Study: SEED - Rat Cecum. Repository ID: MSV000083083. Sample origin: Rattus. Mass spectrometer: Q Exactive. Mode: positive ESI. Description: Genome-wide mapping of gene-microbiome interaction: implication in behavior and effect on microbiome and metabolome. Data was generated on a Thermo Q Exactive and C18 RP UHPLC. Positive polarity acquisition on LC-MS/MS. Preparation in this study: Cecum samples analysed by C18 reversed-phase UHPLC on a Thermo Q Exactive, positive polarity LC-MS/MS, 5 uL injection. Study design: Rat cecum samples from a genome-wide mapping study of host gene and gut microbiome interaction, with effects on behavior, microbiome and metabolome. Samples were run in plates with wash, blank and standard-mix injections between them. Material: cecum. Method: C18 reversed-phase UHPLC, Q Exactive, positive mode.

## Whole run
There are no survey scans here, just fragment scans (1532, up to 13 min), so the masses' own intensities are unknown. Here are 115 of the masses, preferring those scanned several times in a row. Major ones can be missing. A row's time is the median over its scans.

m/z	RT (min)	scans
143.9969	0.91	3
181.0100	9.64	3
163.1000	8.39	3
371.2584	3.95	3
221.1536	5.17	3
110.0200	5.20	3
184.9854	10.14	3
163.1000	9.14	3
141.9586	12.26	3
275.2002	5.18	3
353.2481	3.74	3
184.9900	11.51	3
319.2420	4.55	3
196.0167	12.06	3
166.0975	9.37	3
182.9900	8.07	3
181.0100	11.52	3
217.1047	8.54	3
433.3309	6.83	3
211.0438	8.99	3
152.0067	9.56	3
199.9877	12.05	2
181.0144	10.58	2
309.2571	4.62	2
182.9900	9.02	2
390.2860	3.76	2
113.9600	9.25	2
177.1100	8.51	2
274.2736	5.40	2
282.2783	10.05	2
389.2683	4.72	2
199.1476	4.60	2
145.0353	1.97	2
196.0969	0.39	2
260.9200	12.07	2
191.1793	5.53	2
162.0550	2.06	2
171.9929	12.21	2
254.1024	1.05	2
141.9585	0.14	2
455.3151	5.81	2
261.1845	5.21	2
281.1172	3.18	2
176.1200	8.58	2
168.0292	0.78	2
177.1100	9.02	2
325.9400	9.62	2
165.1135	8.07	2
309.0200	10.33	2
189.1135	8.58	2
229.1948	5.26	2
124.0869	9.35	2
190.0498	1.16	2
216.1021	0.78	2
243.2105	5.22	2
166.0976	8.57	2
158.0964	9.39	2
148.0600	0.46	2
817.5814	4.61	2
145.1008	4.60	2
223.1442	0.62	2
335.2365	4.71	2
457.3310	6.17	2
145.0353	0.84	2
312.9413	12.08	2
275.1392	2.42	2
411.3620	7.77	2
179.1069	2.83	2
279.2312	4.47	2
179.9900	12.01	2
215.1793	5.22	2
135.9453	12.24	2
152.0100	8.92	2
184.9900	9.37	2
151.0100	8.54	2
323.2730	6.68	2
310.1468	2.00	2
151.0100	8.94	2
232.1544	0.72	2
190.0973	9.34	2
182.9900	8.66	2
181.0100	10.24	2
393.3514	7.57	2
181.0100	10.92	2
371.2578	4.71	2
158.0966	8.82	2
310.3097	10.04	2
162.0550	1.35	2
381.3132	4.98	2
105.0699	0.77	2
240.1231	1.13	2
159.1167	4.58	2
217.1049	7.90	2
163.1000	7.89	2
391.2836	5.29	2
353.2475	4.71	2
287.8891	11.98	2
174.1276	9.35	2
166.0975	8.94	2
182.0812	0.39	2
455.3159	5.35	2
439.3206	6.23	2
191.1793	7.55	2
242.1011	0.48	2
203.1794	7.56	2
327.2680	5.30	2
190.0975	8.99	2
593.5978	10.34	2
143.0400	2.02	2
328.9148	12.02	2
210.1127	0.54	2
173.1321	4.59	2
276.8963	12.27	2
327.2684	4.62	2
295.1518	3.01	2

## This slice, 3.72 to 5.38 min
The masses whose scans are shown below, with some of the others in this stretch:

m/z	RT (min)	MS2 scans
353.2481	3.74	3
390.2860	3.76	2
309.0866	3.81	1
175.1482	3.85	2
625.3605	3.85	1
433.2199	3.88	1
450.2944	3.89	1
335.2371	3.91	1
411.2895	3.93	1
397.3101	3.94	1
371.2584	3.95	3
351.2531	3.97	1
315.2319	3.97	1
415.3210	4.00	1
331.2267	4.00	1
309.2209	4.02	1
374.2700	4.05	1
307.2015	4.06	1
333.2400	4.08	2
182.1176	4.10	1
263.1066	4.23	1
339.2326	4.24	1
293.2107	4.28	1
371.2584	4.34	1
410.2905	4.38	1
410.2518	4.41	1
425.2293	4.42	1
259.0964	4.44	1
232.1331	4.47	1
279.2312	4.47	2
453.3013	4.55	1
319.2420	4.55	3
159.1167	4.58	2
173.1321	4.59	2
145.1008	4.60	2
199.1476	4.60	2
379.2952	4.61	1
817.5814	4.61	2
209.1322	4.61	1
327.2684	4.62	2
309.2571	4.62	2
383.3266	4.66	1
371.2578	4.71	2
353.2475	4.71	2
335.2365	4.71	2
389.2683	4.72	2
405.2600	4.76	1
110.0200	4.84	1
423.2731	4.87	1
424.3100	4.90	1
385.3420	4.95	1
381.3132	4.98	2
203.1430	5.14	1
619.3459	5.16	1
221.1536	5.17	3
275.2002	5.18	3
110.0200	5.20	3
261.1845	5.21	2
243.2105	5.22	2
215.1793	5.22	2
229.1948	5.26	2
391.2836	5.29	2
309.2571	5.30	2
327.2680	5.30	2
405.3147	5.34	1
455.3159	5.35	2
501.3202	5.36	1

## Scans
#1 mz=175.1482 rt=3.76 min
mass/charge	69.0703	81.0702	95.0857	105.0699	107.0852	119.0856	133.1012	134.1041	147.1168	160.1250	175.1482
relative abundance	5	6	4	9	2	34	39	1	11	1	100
Ion formula C13H19+; adduct and structure open. Estimated probability 1.00.
Peak assignments: 69.0703 C5H9+ | 81.0702 C6H9+ loss of C7H10 | 95.0857 C7H11+ loss of C6H8 | 105.0699 C8H9+ loss of C5H10 | 107.0852 C8H11+ loss of C5H8 | 119.0856 C9H11+ loss of C4H8 | 133.1012 C10H13+ loss of C3H6 | 147.1168 C11H15+ loss of C2H4 | 175.1482 C13H19+ precursor
Possible structures for C13H20O [M+H-H2O]+ (probability): 2,5,5-trimethyl-1,3,6,7-tetrahydronaphthalen-2-ol, CC1(O)CC=C2C(=CCCC2(C)C)C1: 0.12 | CC1=CC2=CC(O)CC(C)(C)C2CC1 (in silico): 0.03 | none of these: 0.85

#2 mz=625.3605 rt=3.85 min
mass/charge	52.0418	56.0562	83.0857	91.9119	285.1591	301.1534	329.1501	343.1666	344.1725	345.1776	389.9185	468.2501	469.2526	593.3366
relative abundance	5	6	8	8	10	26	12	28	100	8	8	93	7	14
Ion C34H49N4O7+, likely [M+H]+ of C34H48N4O7; structure open. Estimated probability 0.96.
Peak assignments: 83.0857 C6H11+ | 285.1591 C17H21N2O2+ | 301.1534 C17H21N2O3+ | 329.1501 C18H21N2O4+ | 343.1666 C19H23N2O4+ | 344.1725 C19H24N2O4+• | 468.2501 C26H34N3O5+

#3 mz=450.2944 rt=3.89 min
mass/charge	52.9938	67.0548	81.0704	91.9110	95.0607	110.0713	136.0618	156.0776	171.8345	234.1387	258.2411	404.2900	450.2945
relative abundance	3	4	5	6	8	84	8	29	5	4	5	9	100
Ion C24H40N3O5+, likely [M+H]+ of C24H39N3O5; structure open. Estimated probability 0.92.
Peak assignments: 67.0548 C5H7+ | 81.0704 C6H9+ | 95.0607 C5H7N2+ | 110.0713 C5H8N3+ | 156.0776 C6H10N3O2+ | 404.2900 C23H38N3O3+ loss of CH2O2 | 450.2945 C24H40N3O5+ precursor

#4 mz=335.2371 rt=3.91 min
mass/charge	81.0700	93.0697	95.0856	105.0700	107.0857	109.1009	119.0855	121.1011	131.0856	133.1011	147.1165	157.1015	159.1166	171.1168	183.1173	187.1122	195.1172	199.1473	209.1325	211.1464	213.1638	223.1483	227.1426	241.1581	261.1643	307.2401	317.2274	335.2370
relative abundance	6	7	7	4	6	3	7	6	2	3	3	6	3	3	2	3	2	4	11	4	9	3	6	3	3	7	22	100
Ion formula probably C24H31O+. Estimated probability 0.66.
Peak assignments: 81.0700 C6H9+ | 93.0697 C7H9+ | 95.0856 C7H11+ | 105.0700 C8H9+ | 107.0857 C8H11+ | 109.1009 C8H13+ | 119.0855 C9H11+ | 121.1011 C9H13+ | 131.0856 C10H11+ | 133.1011 C10H13+ | 147.1165 C11H15+ | 157.1015 C12H13+ | 159.1166 C12H15+ | 171.1168 C13H15+ | 183.1173 C14H15+ | 187.1122 C13H15O+ | 195.1172 C15H15+ | 199.1473 C15H19+ | 209.1325 C16H17+ | 213.1638 C16H21+ | 223.1483 C17H19+ | 227.1426 C16H19O+ | 241.1581 C17H21O+ loss of C7H10 | 261.1643 C20H21+ loss of C4H10O | 317.2274 C24H29+ loss of H2O | 335.2370 C24H31O+ precursor

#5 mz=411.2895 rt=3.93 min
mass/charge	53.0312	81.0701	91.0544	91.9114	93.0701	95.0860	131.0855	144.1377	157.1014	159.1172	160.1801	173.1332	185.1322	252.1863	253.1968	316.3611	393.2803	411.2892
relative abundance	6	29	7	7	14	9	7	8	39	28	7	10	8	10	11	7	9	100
Ion formula probably C27H39O3+. Estimated probability 0.86.
Peak assignments: 81.0701 C6H9+ | 91.0544 C7H7+ | 93.0701 C7H9+ | 95.0860 C7H11+ | 131.0855 C10H11+ | 157.1014 C12H13+ | 159.1172 C12H15+ | 173.1332 C13H17+ | 185.1322 C14H17+ | 252.1863 C19H24+• | 393.2803 C27H37O2+ loss of H2O | 411.2892 C27H39O3+ precursor

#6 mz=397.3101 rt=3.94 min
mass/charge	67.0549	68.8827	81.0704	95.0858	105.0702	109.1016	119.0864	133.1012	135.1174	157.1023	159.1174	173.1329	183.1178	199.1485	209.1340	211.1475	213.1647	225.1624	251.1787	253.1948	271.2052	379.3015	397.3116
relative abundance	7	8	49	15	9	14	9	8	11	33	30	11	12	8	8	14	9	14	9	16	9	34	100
Ion formula C27H41O2+; adduct and structure open. Estimated probability 1.00.
Peak assignments: 67.0549 C5H7+ | 81.0704 C6H9+ | 95.0858 C7H11+ | 105.0702 C8H9+ | 109.1016 C8H13+ | 119.0864 C9H11+ | 133.1012 C10H13+ | 135.1174 C10H15+ | 159.1174 C12H15+ | 173.1329 C13H17+ | 183.1178 C14H15+ | 199.1485 C15H19+ | 211.1475 C16H19+ | 213.1647 C16H21+ | 251.1787 C19H23+ | 253.1948 C19H25+ | 271.2052 C19H27O+ | 397.3116 C27H41O2+ precursor

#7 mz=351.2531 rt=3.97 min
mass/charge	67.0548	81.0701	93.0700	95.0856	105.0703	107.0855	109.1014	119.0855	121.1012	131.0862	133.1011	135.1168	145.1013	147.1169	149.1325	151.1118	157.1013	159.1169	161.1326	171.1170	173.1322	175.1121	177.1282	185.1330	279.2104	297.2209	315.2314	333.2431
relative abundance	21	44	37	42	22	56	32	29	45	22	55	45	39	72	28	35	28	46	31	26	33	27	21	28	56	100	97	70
Level 3: related to the [M+H-H2O]+ ion of aphidicolin, CC1(CO)C(O)CCC2(C)C1CCC1CC3CC12CCC3(O)CO, with +CH2O (+30.0106 Da). 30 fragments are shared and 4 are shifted. Ion formula C21H35O4+. The link is tentative.
Peak assignments: 67.0548 C5H7+ | 81.0701 C6H9+ | 93.0700 C7H9+ | 95.0856 C7H11+ | 105.0703 C8H9+ | 107.0855 C8H11+ | 109.1014 C8H13+ | 119.0855 C9H11+ | 121.1012 C9H13+ | 131.0862 C10H11+ | 133.1011 C10H13+ | 135.1168 C10H15+ | 145.1013 C11H13+ | 147.1169 C11H15+ | 149.1325 C11H17+ | 151.1118 C10H15O+ | 157.1013 C12H13+ | 159.1169 C12H15+ | 161.1326 C12H17+ | 171.1170 C13H15+ | 173.1322 C13H17+ | 175.1121 C12H15O+ | 177.1282 C12H17O+ | 185.1330 C14H17+ | 297.2209 C21H29O+ loss of 3 H2O | 315.2314 C21H31O2+ loss of 2 H2O | 333.2431 C21H33O3+ loss of H2O

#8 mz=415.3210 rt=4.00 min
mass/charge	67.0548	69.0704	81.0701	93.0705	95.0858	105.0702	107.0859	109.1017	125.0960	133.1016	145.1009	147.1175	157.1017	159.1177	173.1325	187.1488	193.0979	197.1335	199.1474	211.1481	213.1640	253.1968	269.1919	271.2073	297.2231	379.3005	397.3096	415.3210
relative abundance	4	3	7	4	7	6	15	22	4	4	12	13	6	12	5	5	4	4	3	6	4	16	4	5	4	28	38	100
Ion formula C27H43O3+; adduct and structure open. Estimated probability 1.00.
Peak assignments: 67.0548 C5H7+ | 69.0704 C5H9+ | 81.0701 C6H9+ | 93.0705 C7H9+ | 95.0858 C7H11+ | 105.0702 C8H9+ | 107.0859 C8H11+ | 109.1017 C8H13+ | 125.0960 C8H13O+ | 133.1016 C10H13+ | 145.1009 C11H13+ | 147.1175 C11H15+ | 157.1017 C12H13+ | 159.1177 C12H15+ | 173.1325 C13H17+ | 187.1488 C14H19+ | 197.1335 C15H17+ | 199.1474 C15H19+ | 211.1481 C16H19+ | 213.1640 C16H21+ | 379.3005 C27H39O+ loss of 2 H2O | 397.3096 C27H41O2+ loss of H2O | 415.3210 C27H43O3+ precursor
Possible structures for C27H42O3 [M+H]+ (probability): CC1CCC2(OC1)OC1CC3C4CC=C5CC(O)CCC5(C)C4CCC3C1(C)C2C: 0.10 | Pseudodiosgenin, CC1=C(CCC(C)CO)OC2CC3C4CC=C5CC(O)CCC5(C)C4CCC3(C)C12: 0.05 | none of these: 0.85

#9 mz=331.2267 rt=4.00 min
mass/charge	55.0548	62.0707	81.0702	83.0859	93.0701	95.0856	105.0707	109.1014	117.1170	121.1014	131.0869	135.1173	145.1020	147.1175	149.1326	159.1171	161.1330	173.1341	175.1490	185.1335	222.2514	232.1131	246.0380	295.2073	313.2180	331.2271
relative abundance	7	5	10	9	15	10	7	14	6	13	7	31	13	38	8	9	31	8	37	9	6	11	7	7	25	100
Ion C21H31O3+, likely [M+H]+ of C21H30O3; structure open. Estimated probability 0.77.
Peak assignments: 55.0548 C4H7+ | 81.0702 C6H9+ | 83.0859 C6H11+ | 93.0701 C7H9+ | 95.0856 C7H11+ | 105.0707 C8H9+ | 109.1014 C8H13+ | 121.1014 C9H13+ | 135.1173 C10H15+ | 145.1020 C11H13+ | 147.1175 C11H15+ | 149.1326 C11H17+ | 159.1171 C12H15+ | 161.1330 C12H17+ | 175.1490 C13H19+ | 185.1335 C14H17+ | 331.2271 C21H31O3+ precursor

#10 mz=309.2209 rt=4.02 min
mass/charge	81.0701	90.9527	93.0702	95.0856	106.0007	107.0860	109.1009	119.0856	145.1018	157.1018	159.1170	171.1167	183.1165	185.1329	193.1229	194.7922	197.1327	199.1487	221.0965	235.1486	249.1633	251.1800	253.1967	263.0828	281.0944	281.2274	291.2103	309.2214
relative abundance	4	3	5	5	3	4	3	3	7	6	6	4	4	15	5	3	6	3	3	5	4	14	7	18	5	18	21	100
Ion formula C22H29O+; adduct and structure open. Estimated probability 0.97.
Peak assignments: 81.0701 C6H9+ | 93.0702 C7H9+ | 95.0856 C7H11+ | 107.0860 C8H11+ | 109.1009 C8H13+ | 119.0856 C9H11+ | 145.1018 C11H13+ | 157.1018 C12H13+ | 159.1170 C12H15+ | 171.1167 C13H15+ | 183.1165 C14H15+ | 185.1329 C14H17+ | 197.1327 C15H17+ | 199.1487 C15H19+ | 235.1486 C18H19+ loss of C4H10O | 249.1633 C19H21+ loss of C3H8O | 251.1800 C19H23+ loss of C3H6O | 281.2274 C21H29+ loss of CO | 291.2103 C22H27+ loss of H2O | 309.2214 C22H29O+ precursor

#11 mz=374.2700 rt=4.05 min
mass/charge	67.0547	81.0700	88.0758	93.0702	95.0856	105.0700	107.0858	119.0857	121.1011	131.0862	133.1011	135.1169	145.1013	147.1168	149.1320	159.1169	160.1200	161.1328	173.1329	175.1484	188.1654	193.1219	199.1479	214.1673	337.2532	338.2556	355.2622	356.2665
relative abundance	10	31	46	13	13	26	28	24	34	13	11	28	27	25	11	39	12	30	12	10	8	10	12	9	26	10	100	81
Small ions: 173.1329 C13H17+, 161.1328 C12H17+, 159.1169 C12H15+, 149.1320 C11H17+, 147.1168 C11H15+, 145.1013 C11H13+, 135.1169 C10H15+, 133.1011 C10H13+, 131.0862 C10H11+, 121.1011 C9H13+, 119.0857 C9H11+, 107.0858 C8H11+, 105.0700 C8H9+, 95.0856 C7H11+, 93.0702 C7H9+, 88.0758 C4H10NO+, 81.0700 C6H9+, 67.0547 C5H7+.

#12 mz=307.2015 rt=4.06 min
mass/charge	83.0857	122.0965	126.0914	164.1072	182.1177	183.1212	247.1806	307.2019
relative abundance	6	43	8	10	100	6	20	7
Ion formula probably C17H27N2O3+. Estimated probability 0.51.
Peak assignments: 83.0857 C6H11+ | 122.0965 C8H12N+ | 126.0914 C7H12NO+ | 164.1072 C10H14NO+ | 182.1177 C10H16NO2+ | 247.1806 C15H23N2O+ loss of C2H4O2 | 307.2019 C17H27N2O3+ precursor

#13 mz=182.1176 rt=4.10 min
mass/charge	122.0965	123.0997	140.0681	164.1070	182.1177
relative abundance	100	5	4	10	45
Ion formula C10H16NO2+; adduct and structure open. Estimated probability 1.00.
Peak assignments: 122.0965 C8H12N+ loss of C2H4O2 | 164.1070 C10H14NO+ loss of H2O | 182.1177 C10H16NO2+ precursor

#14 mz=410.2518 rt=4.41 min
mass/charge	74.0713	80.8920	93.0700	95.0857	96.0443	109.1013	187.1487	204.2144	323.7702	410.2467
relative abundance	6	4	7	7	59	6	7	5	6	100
Candidate ion formulas, none certain: C22H36NO6+ 0.10. Small ions: 109.1013 C8H13+, 96.0443 C5H6NO+, 95.0857 C7H11+, 93.0700 C7H9+, 74.0713 C2H8N3+.

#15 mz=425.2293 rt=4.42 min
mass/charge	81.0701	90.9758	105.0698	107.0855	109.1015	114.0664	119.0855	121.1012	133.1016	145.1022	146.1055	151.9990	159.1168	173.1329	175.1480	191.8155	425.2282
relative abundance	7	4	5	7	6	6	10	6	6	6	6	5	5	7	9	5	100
Ion C24H34NaO5+, likely [M+Na]+ of C24H34O5; structure open. Estimated probability 0.70.
Peak assignments: 81.0701 C6H9+ | 105.0698 C8H9+ | 107.0855 C8H11+ | 109.1015 C8H13+ | 119.0855 C9H11+ | 121.1012 C9H13+ | 133.1016 C10H13+ | 159.1168 C12H15+ | 173.1329 C13H17+ | 175.1480 C13H19+ | 425.2282 C24H34NaO5+ precursor
Possible structures for C24H34O5 [M+Na]+ (probability): Gamabufotalin, CC12CCC(O)CC1CCC1C2C(O)CC2(C)C(c3ccc(=O)oc3)CCC12O: 0.10 | none of these: 0.90

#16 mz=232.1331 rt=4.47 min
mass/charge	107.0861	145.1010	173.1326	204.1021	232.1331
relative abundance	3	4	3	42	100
Ion formula C14H18NO2+; adduct and structure open. Estimated probability 0.99.
Peak assignments: 107.0861 C8H11+ | 145.1010 C11H13+ loss of C3H5NO2 | 173.1326 C13H17+ loss of CHNO2 | 204.1021 C12H14NO2+ loss of C2H4 | 232.1331 C14H18NO2+ precursor

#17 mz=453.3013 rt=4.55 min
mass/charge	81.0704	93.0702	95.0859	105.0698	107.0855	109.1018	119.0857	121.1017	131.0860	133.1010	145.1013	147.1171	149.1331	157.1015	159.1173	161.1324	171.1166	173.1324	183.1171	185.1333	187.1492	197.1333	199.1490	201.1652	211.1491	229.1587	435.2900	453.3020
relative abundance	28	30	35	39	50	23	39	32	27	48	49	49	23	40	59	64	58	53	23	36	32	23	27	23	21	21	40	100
Ion formula C29H41O4+; adduct and structure open. Estimated probability 0.92.
Peak assignments: 81.0704 C6H9+ | 93.0702 C7H9+ | 95.0859 C7H11+ | 105.0698 C8H9+ | 107.0855 C8H11+ | 109.1018 C8H13+ | 119.0857 C9H11+ | 121.1017 C9H13+ | 131.0860 C10H11+ | 133.1010 C10H13+ | 145.1013 C11H13+ | 147.1171 C11H15+ | 149.1331 C11H17+ | 157.1015 C12H13+ | 159.1173 C12H15+ | 161.1324 C12H17+ | 171.1166 C13H15+ | 173.1324 C13H17+ | 183.1171 C14H15+ | 185.1333 C14H17+ | 197.1333 C15H17+ | 199.1490 C15H19+ | 211.1491 C16H19+ | 229.1587 C16H21O+ | 435.2900 C29H39O3+ loss of H2O | 453.3020 C29H41O4+ precursor

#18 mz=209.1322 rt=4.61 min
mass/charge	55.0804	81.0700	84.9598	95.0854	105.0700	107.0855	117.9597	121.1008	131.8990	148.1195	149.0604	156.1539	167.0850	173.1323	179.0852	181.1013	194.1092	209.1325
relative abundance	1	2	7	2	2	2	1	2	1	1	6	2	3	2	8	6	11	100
Ion formula C16H17+; adduct and structure open. Estimated probability 0.93.
Peak assignments: 81.0700 C6H9+ | 95.0854 C7H11+ | 105.0700 C8H9+ | 107.0855 C8H11+ | 121.1008 C9H13+ loss of C7H4 | 167.0850 C13H11+ loss of C3H6 | 179.0852 C14H11+ loss of C2H6 | 181.1013 C14H13+ loss of C2H4 | 194.1092 C15H14+• | 209.1325 C16H17+ precursor

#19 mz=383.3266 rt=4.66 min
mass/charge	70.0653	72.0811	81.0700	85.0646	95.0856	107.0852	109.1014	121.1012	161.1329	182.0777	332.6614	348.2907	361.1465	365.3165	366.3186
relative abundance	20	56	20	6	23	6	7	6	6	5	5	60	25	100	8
Ion C22H43N2O3+, likely [M+H]+ of C22H42N2O3; structure open. Estimated probability 0.95.
Peak assignments: 70.0653 C4H8N+ | 72.0811 C4H10N+ | 81.0700 C6H9+ | 85.0646 C5H9O+ | 95.0856 C7H11+ | 107.0852 C8H11+ | 109.1014 C8H13+ | 121.1012 C9H13+ | 161.1329 C12H17+ | 348.2907 C22H38NO2+ loss of H2O + NH3 | 365.3165 C22H41N2O2+ loss of H2O

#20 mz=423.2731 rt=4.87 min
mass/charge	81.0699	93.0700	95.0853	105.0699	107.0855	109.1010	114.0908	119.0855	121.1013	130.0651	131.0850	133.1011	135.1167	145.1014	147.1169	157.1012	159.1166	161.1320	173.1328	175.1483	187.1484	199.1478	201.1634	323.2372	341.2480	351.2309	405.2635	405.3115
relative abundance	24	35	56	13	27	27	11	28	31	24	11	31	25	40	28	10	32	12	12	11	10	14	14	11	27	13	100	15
Ion formula C24H39O6+; adduct and structure open. Estimated probability 0.97.
Peak assignments: 81.0699 C6H9+ | 93.0700 C7H9+ | 95.0853 C7H11+ | 105.0699 C8H9+ | 107.0855 C8H11+ | 109.1010 C8H13+ | 119.0855 C9H11+ | 121.1013 C9H13+ | 131.0850 C10H11+ | 133.1011 C10H13+ | 135.1167 C10H15+ | 145.1014 C11H13+ | 147.1169 C11H15+ | 157.1012 C12H13+ | 159.1166 C12H15+ | 161.1320 C12H17+ | 173.1328 C13H17+ | 175.1483 C13H19+ | 187.1484 C14H19+ | 199.1478 C15H19+ | 201.1634 C15H21+ | 323.2372 C23H31O+ | 341.2480 C23H33O2+ | 351.2309 C24H31O2+ | 405.2635 C24H37O5+ loss of H2O

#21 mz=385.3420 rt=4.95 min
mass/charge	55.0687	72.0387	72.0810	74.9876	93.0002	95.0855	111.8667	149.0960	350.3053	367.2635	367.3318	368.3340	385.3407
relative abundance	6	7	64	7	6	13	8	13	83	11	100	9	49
Ion C22H45N2O3+, likely [M+H]+ of C22H44N2O3; structure open. Estimated probability 0.93.
Peak assignments: 72.0810 C4H10N+ | 95.0855 C7H11+ | 149.0960 C10H13O+ | 350.3053 C22H40NO2+ loss of H2O + NH3 | 367.3318 C22H43N2O2+ loss of H2O | 385.3407 C22H45N2O3+ precursor

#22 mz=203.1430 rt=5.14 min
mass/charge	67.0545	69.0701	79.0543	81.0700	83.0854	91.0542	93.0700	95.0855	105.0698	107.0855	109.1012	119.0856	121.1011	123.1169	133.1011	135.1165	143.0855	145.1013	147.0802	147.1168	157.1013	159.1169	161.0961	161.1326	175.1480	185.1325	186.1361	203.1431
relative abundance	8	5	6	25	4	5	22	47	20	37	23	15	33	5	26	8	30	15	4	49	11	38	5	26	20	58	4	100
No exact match. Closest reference: 5-hydroxyculmorin, CC1(C)C(O)CCC2(C)C3C(O)CC2(C)C(O)C31 ([M+H-2H2O]+ 219.1743), shifted by -16.0313 (-CH4). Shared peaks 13, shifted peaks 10. That gives C14H19O+. The link is tentative.
Peak assignments: 67.0545 C5H7+ | 79.0543 C6H7+ | 81.0700 C6H9+ | 83.0854 C6H11+ | 91.0542 C7H7+ | 93.0700 C7H9+ | 95.0855 C7H11+ | 105.0698 C8H9+ loss of C6H10O | 107.0855 C8H11+ loss of C6H8O | 109.1012 C8H13+ loss of C6H6O | 119.0856 C9H11+ loss of C5H8O | 121.1011 C9H13+ loss of C5H6O | 123.1169 C9H15+ loss of C5H4O | 133.1011 C10H13+ loss of C4H6O | 135.1165 C10H15+ loss of C4H4O | 143.0855 C11H11+ loss of C3H8O | 145.1013 C11H13+ loss of C3H6O | 147.0802 C10H11O+ loss of C4H8 | 147.1168 C11H15+ loss of C3H4O | 157.1013 C12H13+ loss of C2H6O | 159.1169 C12H15+ loss of C2H4O | 161.1326 C12H17+ loss of C2H2O | 175.1480 C13H19+ loss of CO | 185.1325 C14H17+ loss of H2O | 203.1431 C14H19O+ precursor

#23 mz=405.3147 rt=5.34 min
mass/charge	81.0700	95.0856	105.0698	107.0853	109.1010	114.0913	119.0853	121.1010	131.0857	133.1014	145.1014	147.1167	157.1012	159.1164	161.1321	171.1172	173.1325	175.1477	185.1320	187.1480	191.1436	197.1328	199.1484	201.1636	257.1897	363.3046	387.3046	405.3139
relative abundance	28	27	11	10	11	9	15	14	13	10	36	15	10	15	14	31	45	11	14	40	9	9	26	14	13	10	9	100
Ion formula C29H41O+; adduct and structure open. Estimated probability 0.93.
Peak assignments: 81.0700 C6H9+ | 95.0856 C7H11+ | 105.0698 C8H9+ | 107.0853 C8H11+ | 109.1010 C8H13+ | 119.0853 C9H11+ | 121.1010 C9H13+ | 131.0857 C10H11+ | 133.1014 C10H13+ | 145.1014 C11H13+ | 147.1167 C11H15+ | 157.1012 C12H13+ | 159.1164 C12H15+ | 161.1321 C12H17+ | 171.1172 C13H15+ | 173.1325 C13H17+ | 175.1477 C13H19+ | 185.1320 C14H17+ | 187.1480 C14H19+ | 191.1436 C13H19O+ | 197.1328 C15H17+ | 199.1484 C15H19+ | 201.1636 C15H21+ | 257.1897 C18H25O+ | 363.3046 C27H39+ loss of C2H2O | 387.3046 C29H39+ loss of H2O | 405.3139 C29H41O+ precursor

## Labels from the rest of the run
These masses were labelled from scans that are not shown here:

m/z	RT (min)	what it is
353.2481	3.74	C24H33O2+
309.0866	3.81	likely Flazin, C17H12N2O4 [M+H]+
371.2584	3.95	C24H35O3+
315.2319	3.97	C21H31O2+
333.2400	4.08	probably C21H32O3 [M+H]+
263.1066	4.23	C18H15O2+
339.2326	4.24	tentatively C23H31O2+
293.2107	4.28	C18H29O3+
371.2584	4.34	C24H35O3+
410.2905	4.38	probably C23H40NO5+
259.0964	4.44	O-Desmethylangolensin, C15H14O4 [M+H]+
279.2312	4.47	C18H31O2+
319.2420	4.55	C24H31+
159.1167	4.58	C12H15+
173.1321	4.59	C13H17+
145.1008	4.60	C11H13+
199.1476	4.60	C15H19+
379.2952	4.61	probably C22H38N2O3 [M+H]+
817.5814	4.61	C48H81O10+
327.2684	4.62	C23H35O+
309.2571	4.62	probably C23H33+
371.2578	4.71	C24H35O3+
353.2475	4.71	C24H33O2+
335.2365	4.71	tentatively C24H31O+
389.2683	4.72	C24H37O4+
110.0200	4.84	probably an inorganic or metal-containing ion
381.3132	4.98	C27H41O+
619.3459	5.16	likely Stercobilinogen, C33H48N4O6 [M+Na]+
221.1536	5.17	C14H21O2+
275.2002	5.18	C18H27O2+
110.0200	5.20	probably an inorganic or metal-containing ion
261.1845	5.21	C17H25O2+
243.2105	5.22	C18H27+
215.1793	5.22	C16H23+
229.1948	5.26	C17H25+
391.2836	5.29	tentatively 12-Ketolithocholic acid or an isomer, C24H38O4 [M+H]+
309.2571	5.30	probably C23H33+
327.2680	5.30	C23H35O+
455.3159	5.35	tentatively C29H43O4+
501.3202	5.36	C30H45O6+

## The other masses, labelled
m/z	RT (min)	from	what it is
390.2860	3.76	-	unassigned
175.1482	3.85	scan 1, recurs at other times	C13H19+ (perhaps background, or a peak's tail)
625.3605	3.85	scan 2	probably C34H48N4O7 [M+H]+
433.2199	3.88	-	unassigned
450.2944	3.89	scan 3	probably C24H39N3O5 [M+H]+
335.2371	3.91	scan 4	tentatively C24H31O+
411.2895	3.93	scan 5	tentatively C27H39O3+
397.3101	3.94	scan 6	C27H41O2+
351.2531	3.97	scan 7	C21H35O4+
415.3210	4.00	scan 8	C27H43O3+
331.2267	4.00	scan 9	probably C21H30O3 [M+H]+
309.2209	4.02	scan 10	C22H29O+
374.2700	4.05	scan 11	unassigned
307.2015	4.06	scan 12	tentatively C17H27N2O3+
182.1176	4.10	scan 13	C10H16NO2+
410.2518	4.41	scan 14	unassigned
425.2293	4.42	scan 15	probably C24H34O5 [M+Na]+
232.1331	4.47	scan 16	C14H18NO2+
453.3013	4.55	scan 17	C29H41O4+
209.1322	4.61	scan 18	C16H17+
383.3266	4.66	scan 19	probably C22H42N2O3 [M+H]+
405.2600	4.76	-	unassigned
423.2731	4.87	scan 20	C24H39O6+
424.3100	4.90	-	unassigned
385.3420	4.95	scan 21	probably C22H44N2O3 [M+H]+
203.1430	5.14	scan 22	C14H19O+
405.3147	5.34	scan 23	C29H41O+